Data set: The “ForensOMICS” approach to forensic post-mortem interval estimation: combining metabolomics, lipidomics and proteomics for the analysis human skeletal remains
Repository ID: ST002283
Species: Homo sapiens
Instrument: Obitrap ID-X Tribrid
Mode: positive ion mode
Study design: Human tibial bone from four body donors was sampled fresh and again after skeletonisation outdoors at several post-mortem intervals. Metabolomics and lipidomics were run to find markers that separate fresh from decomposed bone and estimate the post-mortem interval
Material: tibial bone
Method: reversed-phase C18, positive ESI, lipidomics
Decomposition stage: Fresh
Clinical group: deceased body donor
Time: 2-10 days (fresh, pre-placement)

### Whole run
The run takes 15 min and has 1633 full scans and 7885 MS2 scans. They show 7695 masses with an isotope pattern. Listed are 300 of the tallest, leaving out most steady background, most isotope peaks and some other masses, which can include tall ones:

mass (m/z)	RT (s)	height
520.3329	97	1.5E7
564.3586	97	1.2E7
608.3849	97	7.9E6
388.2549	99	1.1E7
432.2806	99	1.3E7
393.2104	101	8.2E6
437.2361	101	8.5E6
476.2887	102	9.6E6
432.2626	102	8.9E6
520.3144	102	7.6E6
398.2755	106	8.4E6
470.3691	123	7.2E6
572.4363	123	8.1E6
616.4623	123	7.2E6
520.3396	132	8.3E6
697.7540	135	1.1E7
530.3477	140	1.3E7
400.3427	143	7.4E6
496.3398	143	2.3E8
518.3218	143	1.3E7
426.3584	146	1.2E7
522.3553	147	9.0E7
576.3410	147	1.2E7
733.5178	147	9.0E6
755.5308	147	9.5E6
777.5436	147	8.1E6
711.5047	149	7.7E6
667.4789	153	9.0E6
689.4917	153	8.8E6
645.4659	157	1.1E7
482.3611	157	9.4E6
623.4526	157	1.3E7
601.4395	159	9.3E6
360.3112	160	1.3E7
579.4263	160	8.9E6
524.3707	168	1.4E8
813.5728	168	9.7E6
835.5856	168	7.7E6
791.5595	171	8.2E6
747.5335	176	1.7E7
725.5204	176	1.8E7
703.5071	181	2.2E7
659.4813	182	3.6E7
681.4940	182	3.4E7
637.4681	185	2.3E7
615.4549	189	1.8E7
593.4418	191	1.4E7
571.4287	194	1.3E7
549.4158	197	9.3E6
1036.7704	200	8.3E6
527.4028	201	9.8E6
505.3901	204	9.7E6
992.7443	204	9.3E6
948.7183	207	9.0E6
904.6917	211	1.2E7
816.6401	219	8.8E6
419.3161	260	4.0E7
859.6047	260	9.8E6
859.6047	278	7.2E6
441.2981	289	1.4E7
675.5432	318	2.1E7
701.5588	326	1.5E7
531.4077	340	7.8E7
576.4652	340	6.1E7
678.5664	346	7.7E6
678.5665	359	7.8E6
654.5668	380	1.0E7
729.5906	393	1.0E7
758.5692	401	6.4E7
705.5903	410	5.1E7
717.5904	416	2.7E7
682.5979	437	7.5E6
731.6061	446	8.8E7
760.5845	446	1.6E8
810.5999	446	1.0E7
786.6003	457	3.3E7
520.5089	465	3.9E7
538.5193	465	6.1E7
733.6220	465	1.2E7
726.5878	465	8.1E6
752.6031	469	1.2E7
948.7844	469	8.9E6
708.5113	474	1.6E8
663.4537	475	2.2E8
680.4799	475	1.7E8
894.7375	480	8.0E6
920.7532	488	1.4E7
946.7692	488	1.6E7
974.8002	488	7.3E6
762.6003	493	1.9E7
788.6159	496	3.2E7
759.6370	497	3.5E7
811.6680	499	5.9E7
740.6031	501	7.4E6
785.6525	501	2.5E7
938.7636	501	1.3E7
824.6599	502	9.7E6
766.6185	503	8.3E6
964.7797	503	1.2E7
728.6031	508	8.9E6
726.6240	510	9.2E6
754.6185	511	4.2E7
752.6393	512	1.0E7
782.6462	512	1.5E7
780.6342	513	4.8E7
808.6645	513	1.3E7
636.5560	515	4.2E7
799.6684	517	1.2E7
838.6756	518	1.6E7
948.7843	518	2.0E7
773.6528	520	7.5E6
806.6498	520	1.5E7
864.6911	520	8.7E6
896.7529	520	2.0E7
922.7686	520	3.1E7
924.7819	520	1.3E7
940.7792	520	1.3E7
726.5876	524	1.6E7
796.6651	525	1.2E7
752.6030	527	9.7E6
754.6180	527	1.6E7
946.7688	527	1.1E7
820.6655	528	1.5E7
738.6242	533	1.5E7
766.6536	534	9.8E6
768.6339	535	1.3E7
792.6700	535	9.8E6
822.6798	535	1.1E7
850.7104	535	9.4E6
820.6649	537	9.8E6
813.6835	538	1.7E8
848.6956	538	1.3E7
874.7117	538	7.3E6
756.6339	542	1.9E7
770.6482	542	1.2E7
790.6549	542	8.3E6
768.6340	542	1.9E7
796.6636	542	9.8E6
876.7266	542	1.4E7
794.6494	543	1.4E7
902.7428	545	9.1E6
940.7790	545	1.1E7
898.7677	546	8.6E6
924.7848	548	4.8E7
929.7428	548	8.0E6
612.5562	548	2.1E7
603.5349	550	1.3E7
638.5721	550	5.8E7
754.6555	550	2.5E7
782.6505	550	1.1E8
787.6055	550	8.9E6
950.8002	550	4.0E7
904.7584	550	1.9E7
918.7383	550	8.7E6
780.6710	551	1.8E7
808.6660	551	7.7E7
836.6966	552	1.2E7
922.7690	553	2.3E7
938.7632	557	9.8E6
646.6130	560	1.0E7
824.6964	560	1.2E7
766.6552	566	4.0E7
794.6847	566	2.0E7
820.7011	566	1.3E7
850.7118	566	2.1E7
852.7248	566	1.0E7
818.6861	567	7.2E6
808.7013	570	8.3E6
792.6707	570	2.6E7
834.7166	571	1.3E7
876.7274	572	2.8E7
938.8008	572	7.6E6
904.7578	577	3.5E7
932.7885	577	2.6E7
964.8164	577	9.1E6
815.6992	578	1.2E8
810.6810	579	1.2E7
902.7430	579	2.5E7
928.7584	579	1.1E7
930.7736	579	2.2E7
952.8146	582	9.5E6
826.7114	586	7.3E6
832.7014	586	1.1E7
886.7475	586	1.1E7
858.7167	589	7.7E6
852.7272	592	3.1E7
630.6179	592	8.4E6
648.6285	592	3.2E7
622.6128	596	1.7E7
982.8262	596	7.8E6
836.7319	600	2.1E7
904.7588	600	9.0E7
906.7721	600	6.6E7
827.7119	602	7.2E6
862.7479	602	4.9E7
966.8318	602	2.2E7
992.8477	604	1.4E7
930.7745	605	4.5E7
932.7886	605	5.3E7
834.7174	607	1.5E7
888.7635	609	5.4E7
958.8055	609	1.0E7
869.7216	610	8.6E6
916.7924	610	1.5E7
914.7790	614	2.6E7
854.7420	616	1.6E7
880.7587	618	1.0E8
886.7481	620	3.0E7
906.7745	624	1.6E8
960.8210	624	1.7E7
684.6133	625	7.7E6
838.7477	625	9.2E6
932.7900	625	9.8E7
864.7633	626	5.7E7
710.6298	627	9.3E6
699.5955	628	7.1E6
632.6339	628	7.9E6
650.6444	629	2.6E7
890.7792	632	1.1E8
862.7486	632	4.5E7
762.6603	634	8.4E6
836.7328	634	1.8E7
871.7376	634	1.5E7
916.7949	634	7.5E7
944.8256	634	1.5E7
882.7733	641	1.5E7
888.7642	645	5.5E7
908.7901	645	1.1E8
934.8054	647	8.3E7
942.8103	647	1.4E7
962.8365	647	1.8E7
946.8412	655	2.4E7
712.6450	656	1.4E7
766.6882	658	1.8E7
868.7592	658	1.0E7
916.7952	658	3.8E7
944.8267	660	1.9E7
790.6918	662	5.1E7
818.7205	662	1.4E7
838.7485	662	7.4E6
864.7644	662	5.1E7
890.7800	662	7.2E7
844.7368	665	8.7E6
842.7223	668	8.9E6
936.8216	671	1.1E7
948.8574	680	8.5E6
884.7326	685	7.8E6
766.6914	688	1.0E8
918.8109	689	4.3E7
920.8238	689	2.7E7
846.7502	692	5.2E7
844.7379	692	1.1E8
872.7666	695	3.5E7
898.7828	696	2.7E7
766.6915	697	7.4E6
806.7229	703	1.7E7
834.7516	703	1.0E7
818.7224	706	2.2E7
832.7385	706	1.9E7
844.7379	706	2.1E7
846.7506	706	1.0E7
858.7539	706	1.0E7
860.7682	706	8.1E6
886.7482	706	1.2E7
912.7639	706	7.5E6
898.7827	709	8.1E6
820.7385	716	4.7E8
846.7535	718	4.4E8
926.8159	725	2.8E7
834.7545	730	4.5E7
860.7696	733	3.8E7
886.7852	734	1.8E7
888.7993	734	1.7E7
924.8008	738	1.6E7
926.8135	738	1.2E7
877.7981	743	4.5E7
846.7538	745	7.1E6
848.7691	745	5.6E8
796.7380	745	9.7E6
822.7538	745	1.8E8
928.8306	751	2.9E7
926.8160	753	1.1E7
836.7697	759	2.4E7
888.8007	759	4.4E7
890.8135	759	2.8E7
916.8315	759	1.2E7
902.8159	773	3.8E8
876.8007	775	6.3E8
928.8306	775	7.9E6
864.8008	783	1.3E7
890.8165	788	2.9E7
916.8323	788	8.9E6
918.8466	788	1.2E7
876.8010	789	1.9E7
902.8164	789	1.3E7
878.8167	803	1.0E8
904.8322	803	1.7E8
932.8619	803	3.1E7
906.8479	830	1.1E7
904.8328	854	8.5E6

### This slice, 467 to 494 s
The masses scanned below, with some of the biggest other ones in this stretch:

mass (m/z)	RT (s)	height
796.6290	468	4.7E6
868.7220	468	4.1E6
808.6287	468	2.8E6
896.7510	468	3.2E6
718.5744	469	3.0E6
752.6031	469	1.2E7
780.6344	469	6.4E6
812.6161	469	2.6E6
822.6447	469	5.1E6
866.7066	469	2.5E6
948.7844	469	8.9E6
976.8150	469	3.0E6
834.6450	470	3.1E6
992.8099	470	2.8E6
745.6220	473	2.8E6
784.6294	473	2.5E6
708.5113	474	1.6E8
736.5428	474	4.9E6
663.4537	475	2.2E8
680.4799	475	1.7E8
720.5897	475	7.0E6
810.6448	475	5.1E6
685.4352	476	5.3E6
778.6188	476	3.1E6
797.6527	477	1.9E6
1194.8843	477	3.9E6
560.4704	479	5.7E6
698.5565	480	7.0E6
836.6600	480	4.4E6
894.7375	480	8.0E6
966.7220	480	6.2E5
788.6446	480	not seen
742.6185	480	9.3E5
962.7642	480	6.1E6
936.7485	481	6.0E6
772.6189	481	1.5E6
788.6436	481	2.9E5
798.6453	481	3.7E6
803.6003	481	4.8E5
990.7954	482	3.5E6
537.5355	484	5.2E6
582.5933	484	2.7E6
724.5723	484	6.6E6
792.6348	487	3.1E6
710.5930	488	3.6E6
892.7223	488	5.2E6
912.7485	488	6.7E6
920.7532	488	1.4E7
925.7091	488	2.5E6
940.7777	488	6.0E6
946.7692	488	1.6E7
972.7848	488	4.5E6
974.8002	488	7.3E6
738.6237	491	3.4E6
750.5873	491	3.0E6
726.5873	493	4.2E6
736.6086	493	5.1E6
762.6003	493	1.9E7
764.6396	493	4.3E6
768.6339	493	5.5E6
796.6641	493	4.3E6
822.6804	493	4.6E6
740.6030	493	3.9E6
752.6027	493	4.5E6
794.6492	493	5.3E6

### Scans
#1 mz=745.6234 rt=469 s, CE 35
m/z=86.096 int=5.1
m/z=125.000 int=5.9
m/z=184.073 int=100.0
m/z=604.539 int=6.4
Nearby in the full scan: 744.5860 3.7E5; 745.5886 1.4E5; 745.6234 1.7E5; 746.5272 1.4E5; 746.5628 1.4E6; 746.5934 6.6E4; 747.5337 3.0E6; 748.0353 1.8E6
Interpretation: Lipid: SM 37:1;O2 (C42H85N2O6P, [M+H]+).
Annotated peaks: m/z 604.539 C35H75NO4P+; m/z 184.073 C5H15NO4P+; m/z 125.000 C2H6O4P+; m/z 86.096 C5H12N+

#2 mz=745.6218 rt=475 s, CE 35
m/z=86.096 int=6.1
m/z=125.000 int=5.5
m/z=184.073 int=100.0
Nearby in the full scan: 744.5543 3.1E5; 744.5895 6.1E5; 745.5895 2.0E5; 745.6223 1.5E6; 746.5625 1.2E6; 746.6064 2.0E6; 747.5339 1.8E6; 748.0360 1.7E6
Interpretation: Fragments are those of a sphingomyelin. Mass fits SM 37:1;O2, C42H85N2O6P, as [M+H]+.
Annotated peaks: m/z 184.073 C5H15NO4P+; m/z 125.000 C2H6O4P+; m/z 86.096 C5H12N+

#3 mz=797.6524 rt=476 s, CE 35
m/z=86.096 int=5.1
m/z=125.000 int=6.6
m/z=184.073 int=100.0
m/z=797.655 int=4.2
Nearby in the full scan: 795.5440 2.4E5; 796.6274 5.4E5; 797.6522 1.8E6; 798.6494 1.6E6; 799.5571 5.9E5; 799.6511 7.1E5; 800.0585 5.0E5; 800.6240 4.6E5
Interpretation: [M+H]+ of SM 41:3;O2, C46H89N2O6P.
Annotated peaks: m/z 797.655 C46H90N2O6P+ (precursor); m/z 184.073 C5H15NO4P+; m/z 125.000 C2H6O4P+; m/z 86.096 C5H12N+

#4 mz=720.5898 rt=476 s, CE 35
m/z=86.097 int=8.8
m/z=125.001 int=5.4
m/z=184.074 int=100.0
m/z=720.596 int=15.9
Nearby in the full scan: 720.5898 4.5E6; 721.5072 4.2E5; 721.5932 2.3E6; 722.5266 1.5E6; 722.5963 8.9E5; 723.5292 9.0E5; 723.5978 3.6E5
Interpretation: Composition C40H83NO7P+; not identified further. Class: Glycerophospholipids.
Annotated peaks: m/z 720.596 C40H83NO7P+ (precursor); m/z 125.001 C2H6O4P+; m/z 86.097 C5H12N+

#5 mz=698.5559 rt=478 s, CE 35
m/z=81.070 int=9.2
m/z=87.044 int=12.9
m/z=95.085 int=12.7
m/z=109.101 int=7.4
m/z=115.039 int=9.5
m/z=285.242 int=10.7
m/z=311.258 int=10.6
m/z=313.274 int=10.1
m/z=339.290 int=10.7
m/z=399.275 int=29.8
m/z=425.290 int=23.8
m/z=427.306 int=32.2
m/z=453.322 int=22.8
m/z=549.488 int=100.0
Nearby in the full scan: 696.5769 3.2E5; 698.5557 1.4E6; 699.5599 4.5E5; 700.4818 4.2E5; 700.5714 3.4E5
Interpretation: Best ion formula, uncertain: C40H76NO8+.
Annotated peaks: m/z 549.488 C35H65O4+; m/z 453.322 C26H45O6+; m/z 427.306 C24H43O6+; m/z 425.290 C24H41O6+; m/z 399.275 C22H39O6+; m/z 339.290 C21H39O3+; m/z 313.274 C19H37O3+; m/z 311.258 C19H35O3+; m/z 285.242 C17H33O3+; m/z 115.039 C5H7O3+; m/z 109.101 C8H13+; m/z 95.085 C7H11+; m/z 87.044 C4H7O2+; m/z 81.070 C6H9+

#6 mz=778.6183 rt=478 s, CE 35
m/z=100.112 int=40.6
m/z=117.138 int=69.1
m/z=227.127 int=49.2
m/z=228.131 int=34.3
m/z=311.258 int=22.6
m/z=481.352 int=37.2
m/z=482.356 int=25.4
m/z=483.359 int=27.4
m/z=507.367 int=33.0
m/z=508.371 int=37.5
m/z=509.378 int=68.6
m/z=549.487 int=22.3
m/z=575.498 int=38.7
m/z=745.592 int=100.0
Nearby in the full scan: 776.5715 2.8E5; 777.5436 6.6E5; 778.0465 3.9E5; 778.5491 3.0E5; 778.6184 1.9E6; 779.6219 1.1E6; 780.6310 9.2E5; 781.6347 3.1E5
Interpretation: Fragments with one fitting formula: 117.138 C6H17N2+, 100.112 C6H14N+.

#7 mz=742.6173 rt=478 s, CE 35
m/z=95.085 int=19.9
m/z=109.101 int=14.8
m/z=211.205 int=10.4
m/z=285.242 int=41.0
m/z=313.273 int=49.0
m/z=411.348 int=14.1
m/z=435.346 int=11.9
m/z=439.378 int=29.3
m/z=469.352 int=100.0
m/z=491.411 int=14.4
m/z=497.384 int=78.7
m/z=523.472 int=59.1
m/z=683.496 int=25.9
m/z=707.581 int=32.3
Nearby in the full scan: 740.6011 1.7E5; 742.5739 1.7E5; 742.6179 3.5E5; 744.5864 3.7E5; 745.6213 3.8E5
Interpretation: Ion C43H84NO8+, likely [M+NH4]+ of C43H80O8; structure open. Class: Glycerolipids.
Annotated peaks: m/z 707.581 C43H79O7+; m/z 523.472 C33H63O4+; m/z 497.384 C29H53O6+; m/z 469.352 C27H49O6+; m/z 439.378 C27H51O4+; m/z 313.273 C19H37O3+; m/z 285.242 C17H33O3+; m/z 211.205 C14H27O+; m/z 109.101 C8H13+; m/z 95.085 C7H11+

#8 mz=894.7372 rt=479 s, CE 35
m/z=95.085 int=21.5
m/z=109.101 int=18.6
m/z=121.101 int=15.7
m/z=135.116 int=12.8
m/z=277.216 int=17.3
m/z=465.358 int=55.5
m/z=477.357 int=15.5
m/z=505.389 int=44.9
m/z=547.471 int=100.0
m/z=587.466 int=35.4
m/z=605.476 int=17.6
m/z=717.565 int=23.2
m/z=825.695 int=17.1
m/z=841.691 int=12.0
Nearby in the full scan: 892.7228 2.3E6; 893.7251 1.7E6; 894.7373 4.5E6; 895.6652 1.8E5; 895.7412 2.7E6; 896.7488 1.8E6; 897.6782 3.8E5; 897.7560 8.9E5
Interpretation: Fragments with one fitting formula: 135.116 C10H15+, 121.101 C9H13+, 109.101 C8H13+, 95.085 C7H11+.

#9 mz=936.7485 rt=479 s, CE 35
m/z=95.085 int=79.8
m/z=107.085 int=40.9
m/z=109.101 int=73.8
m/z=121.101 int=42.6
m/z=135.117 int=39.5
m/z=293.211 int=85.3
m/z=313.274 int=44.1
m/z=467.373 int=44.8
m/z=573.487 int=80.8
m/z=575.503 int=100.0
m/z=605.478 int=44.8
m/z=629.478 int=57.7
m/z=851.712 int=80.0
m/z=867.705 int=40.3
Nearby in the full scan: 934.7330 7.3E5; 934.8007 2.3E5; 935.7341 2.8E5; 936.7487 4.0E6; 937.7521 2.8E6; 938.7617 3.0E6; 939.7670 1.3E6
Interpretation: Fragments with one fitting formula: 135.117 C10H15+, 121.101 C9H13+, 109.101 C8H13+, 107.085 C8H11+, 95.085 C7H11+.

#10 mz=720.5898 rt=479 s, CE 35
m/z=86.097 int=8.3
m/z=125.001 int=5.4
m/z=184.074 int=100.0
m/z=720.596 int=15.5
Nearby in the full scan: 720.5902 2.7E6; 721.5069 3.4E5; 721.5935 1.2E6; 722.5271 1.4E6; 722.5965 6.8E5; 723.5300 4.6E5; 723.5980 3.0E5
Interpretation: Ion C40H83NO7P+, likely [M+H]+ of C40H82NO7P; structure open.
Annotated peaks: m/z 720.596 C40H83NO7P+ (precursor); m/z 125.001 C2H6O4P+; m/z 86.097 C5H12N+

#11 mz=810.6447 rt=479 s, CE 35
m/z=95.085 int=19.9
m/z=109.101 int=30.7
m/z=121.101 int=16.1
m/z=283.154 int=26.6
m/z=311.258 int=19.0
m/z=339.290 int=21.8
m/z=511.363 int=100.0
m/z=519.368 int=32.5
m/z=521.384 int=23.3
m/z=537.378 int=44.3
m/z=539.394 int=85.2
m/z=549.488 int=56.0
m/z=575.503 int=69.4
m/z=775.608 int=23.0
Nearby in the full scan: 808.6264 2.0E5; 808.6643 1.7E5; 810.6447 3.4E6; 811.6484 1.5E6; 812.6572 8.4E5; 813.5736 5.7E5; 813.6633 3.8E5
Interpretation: Best ion formula, uncertain: C47H88NO9+.
Annotated peaks: m/z 775.608 C47H83O8+; m/z 575.503 C37H67O4+; m/z 549.488 C35H65O4+; m/z 539.394 C31H55O7+; m/z 537.378 C31H53O7+; m/z 521.384 C31H53O6+; m/z 511.363 C29H51O7+; m/z 339.290 C21H39O3+; m/z 311.258 C19H35O3+; m/z 283.154 C15H23O5+; m/z 121.101 C9H13+; m/z 109.101 C8H13+; m/z 95.085 C7H11+

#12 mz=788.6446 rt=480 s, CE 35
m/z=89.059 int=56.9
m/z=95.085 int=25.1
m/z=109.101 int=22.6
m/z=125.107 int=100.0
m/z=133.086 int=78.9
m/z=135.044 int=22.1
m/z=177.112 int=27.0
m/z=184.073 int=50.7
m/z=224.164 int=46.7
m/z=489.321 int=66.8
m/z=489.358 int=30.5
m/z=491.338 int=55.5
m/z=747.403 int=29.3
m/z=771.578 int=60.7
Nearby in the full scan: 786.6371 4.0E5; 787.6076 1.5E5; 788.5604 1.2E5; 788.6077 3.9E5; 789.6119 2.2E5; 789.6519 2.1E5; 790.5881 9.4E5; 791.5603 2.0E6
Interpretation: Fragments with one fitting formula: 133.086 C6H13O3+, 125.107 C7H13N2+, 109.101 C8H13+, 95.085 C7H11+, 89.059 C4H9O2+. Often a marker: 133.086 (polyethylene glycol unit), 89.059 (polyethylene glycol unit); isomers are possible.

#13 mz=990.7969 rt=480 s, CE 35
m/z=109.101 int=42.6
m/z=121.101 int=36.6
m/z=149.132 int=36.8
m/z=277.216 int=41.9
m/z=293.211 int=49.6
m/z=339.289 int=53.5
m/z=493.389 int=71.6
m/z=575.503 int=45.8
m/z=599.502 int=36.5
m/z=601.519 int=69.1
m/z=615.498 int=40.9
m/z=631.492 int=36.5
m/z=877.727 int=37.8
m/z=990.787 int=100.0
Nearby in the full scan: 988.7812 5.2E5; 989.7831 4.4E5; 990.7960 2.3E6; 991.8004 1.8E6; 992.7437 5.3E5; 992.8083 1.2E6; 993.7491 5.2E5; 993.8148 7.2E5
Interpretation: Fragments with one fitting formula: 149.132 C11H17+, 121.101 C9H13+, 109.101 C8H13+.

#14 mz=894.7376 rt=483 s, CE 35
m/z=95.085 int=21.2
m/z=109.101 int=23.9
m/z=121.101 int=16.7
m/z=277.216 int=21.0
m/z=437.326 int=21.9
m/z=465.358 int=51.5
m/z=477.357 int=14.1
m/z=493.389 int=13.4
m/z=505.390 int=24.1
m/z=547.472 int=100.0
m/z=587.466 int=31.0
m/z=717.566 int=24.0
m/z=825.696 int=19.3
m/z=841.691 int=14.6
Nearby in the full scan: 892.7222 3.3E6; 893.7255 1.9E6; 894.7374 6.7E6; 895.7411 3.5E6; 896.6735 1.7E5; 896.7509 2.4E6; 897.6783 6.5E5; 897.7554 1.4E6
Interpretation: Fragments with one fitting formula: 121.101 C9H13+, 109.101 C8H13+, 95.085 C7H11+.

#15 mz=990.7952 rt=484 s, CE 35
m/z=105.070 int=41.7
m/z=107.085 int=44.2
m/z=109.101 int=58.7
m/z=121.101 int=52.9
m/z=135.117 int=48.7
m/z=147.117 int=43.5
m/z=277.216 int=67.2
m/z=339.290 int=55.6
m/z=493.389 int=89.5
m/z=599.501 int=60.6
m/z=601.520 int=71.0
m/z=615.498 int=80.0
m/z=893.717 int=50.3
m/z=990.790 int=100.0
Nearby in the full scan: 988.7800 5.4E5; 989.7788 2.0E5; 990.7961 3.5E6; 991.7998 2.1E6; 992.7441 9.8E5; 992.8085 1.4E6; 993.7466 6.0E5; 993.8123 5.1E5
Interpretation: Fragments with one fitting formula: 147.117 C11H15+, 135.117 C10H15+, 121.101 C9H13+, 109.101 C8H13+, 107.085 C8H11+, 105.070 C8H9+.

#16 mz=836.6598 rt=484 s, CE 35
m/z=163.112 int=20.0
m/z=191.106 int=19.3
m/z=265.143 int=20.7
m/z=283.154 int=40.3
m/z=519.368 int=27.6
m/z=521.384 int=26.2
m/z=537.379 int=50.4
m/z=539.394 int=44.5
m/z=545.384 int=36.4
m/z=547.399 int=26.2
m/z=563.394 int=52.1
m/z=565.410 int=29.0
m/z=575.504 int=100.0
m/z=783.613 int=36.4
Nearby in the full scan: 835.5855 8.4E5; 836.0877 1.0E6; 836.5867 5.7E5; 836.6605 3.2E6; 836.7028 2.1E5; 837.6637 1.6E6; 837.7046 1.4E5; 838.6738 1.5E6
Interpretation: Best ion formula, uncertain: C49H90NO9+.
Annotated peaks: m/z 783.613 C49H83O7+; m/z 575.504 C37H67O4+; m/z 565.410 C33H57O7+; m/z 563.394 C33H55O7+; m/z 547.399 C33H55O6+; m/z 539.394 C31H55O7+; m/z 537.379 C31H53O7+; m/z 521.384 C31H53O6+; m/z 519.368 C31H51O6+; m/z 283.154 C15H23O5+; m/z 265.143 C15H21O4+; m/z 191.106 C12H15O2+; m/z 163.112 C11H15O+

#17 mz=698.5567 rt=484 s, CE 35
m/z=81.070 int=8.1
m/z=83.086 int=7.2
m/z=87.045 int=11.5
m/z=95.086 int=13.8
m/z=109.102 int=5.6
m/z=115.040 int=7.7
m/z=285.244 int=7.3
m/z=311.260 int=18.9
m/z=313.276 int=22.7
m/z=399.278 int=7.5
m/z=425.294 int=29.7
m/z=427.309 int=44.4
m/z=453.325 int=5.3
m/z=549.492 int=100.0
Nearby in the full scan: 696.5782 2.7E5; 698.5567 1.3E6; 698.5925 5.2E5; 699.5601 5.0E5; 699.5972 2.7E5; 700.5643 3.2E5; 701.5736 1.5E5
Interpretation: Best ion formula, uncertain: C40H76NO8+. This scan alone may not settle the call.

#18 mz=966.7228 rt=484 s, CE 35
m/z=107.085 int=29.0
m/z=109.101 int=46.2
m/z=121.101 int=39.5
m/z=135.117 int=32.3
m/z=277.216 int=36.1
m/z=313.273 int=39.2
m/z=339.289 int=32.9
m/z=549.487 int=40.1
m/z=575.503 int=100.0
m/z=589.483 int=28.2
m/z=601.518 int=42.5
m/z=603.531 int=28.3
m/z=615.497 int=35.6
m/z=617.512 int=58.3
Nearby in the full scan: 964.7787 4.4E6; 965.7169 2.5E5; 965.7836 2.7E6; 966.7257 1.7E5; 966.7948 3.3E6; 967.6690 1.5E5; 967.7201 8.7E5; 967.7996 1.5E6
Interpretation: Fragments with one fitting formula: 135.117 C10H15+, 121.101 C9H13+, 109.101 C8H13+, 107.085 C8H11+. The spectrum may be mixed.

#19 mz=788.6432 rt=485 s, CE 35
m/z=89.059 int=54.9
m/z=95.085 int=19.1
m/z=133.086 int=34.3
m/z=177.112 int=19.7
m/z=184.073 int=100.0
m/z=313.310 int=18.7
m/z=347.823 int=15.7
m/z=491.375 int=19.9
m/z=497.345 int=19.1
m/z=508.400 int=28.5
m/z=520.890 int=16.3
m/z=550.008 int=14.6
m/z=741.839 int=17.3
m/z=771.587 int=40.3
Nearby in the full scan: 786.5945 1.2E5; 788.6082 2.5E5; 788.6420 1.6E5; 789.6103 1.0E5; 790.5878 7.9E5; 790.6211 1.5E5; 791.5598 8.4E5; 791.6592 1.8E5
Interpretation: Fragments with one fitting formula: 133.086 C6H13O3+, 95.085 C7H11+, 89.059 C4H9O2+. Often a marker: 133.086 (polyethylene glycol unit), 89.059 (polyethylene glycol unit); isomers are possible. The spectrum may be mixed.

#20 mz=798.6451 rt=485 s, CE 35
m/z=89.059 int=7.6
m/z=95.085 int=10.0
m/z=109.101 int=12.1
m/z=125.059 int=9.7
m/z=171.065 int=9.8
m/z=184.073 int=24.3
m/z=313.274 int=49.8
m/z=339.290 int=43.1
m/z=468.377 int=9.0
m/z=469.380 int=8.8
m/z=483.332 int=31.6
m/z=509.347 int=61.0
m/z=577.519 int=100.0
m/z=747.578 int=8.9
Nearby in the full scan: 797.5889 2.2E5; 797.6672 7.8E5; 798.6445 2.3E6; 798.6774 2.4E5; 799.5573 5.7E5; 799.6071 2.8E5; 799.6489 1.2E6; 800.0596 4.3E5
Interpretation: Fragments with one fitting formula: 171.065 C8H11O4+, 125.059 C7H9O2+, 109.101 C8H13+, 95.085 C7H11+, 89.059 C4H9O2+.

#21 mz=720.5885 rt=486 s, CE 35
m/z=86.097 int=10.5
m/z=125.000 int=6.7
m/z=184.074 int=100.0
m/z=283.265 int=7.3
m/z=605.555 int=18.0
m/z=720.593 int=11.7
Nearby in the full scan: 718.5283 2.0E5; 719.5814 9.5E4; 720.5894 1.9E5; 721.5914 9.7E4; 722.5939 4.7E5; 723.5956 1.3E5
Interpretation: Likely the lipid PC O-32:0 (C40H82NO7P, [M+H]+).
Annotated peaks: m/z 720.593 C40H83NO7P+ (precursor); m/z 125.000 C2H6O4P+; m/z 86.097 C5H12N+

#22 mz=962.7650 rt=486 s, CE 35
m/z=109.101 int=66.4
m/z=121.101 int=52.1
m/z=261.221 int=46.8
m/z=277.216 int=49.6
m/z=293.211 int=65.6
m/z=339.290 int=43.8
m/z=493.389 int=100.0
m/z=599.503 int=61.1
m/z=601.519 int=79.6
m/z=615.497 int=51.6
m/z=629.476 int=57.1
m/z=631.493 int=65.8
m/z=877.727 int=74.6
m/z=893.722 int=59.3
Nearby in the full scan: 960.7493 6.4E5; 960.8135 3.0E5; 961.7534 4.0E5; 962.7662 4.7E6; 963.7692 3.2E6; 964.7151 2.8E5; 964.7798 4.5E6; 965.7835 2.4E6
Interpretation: Fragments with one fitting formula: 121.101 C9H13+, 109.101 C8H13+.

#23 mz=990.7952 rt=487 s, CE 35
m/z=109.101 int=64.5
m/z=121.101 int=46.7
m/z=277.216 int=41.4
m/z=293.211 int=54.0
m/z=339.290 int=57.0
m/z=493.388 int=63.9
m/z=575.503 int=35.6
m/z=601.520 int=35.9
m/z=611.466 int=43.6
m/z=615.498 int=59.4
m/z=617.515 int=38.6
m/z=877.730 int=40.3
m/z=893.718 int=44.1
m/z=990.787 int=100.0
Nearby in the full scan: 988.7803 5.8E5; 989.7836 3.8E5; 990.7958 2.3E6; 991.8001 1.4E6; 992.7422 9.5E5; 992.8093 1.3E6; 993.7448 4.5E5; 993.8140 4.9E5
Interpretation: Fragments with one fitting formula: 121.101 C9H13+, 109.101 C8H13+.

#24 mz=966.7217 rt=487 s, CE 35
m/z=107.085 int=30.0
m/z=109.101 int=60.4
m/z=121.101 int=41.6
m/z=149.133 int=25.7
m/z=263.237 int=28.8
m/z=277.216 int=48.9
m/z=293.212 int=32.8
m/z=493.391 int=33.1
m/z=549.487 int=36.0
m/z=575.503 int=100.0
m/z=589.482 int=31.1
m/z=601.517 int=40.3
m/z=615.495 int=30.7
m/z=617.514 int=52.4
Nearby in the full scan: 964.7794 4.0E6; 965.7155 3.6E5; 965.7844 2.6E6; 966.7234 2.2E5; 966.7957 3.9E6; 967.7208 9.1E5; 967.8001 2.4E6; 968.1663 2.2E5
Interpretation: Fragments with one fitting formula: 149.133 C11H17+, 121.101 C9H13+, 109.101 C8H13+, 107.085 C8H11+. The spectrum may be mixed.

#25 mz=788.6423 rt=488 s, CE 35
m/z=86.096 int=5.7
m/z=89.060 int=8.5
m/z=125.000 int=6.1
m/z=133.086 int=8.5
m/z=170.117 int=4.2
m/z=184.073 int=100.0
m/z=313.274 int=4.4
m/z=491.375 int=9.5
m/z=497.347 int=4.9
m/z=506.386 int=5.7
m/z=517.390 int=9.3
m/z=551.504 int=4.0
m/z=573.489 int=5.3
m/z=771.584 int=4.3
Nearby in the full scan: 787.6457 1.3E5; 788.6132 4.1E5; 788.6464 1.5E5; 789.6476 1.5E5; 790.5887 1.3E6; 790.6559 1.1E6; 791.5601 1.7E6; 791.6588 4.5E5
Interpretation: Fragments with one fitting formula: 133.086 C6H13O3+, 89.060 C4H9O2+, 86.096 C5H12N+. The spectrum may be mixed.

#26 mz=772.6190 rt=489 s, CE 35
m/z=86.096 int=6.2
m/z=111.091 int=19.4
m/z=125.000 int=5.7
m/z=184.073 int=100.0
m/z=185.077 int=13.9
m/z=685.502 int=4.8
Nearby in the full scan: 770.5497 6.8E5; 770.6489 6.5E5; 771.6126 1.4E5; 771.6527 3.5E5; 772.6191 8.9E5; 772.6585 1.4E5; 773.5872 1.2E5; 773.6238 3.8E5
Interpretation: Level 3: PC O-36:2 | C44H86NO7P | [M+H]+.
Annotated peaks: m/z 184.073 C5H15NO4P+; m/z 125.000 C2H6O4P+; m/z 86.096 C5H12N+

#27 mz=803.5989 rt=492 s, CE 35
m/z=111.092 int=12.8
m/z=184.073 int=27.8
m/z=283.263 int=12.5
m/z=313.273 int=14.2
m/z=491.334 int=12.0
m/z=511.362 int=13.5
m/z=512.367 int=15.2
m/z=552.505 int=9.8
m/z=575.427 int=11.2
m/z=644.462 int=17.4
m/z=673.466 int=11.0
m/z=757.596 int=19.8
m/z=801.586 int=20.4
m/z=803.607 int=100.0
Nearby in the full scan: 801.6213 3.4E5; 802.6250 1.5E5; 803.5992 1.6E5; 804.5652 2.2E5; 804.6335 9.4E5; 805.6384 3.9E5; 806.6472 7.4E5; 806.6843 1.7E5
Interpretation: Fragments with one fitting formula: 111.092 C6H11N2+.

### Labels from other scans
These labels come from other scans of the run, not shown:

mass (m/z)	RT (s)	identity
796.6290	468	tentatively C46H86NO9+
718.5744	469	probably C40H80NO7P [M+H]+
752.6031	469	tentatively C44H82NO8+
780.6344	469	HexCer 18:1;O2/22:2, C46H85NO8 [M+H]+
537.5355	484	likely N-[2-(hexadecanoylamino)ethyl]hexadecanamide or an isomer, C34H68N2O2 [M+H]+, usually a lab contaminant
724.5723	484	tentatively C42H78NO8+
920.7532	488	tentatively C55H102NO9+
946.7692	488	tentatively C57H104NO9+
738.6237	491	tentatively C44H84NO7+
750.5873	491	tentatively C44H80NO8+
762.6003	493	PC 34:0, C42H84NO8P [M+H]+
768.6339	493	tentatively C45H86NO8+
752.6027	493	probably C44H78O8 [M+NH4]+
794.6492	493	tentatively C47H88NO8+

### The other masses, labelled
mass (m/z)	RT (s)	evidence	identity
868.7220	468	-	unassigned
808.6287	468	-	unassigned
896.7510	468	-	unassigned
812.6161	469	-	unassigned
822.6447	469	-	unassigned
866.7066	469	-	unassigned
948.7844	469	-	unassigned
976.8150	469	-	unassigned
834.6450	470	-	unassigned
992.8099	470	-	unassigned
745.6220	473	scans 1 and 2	SM 37:1;O2, C42H85N2O6P [M+H]+
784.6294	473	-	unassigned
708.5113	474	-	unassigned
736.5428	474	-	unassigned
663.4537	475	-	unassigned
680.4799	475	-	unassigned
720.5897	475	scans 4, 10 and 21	likely PC O-32:0, C40H82NO7P [M+H]+
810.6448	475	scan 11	tentatively C47H88NO9+
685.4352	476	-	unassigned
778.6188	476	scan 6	unassigned
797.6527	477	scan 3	SM 41:3;O2, C46H89N2O6P [M+H]+
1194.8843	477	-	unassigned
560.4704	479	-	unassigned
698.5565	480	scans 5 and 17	tentatively C40H76NO8+
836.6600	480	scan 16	tentatively C49H90NO9+
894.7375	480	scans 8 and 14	unassigned
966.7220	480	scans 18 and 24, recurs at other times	unassigned (perhaps background, or a peak's tail)
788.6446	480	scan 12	unassigned
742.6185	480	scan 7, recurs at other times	probably C43H80O8 [M+NH4]+ (perhaps background, or a peak's tail)
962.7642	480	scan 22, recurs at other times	unassigned (perhaps background, or a peak's tail)
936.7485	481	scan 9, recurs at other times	unassigned (perhaps background, or a peak's tail)
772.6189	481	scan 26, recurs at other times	PC O-36:2, C44H86NO7P [M+H]+ (perhaps background, or a peak's tail)
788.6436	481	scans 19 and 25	unassigned
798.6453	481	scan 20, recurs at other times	unassigned (perhaps background, or a peak's tail)
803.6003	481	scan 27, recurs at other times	unassigned (perhaps background, or a peak's tail)
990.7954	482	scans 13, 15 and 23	unassigned
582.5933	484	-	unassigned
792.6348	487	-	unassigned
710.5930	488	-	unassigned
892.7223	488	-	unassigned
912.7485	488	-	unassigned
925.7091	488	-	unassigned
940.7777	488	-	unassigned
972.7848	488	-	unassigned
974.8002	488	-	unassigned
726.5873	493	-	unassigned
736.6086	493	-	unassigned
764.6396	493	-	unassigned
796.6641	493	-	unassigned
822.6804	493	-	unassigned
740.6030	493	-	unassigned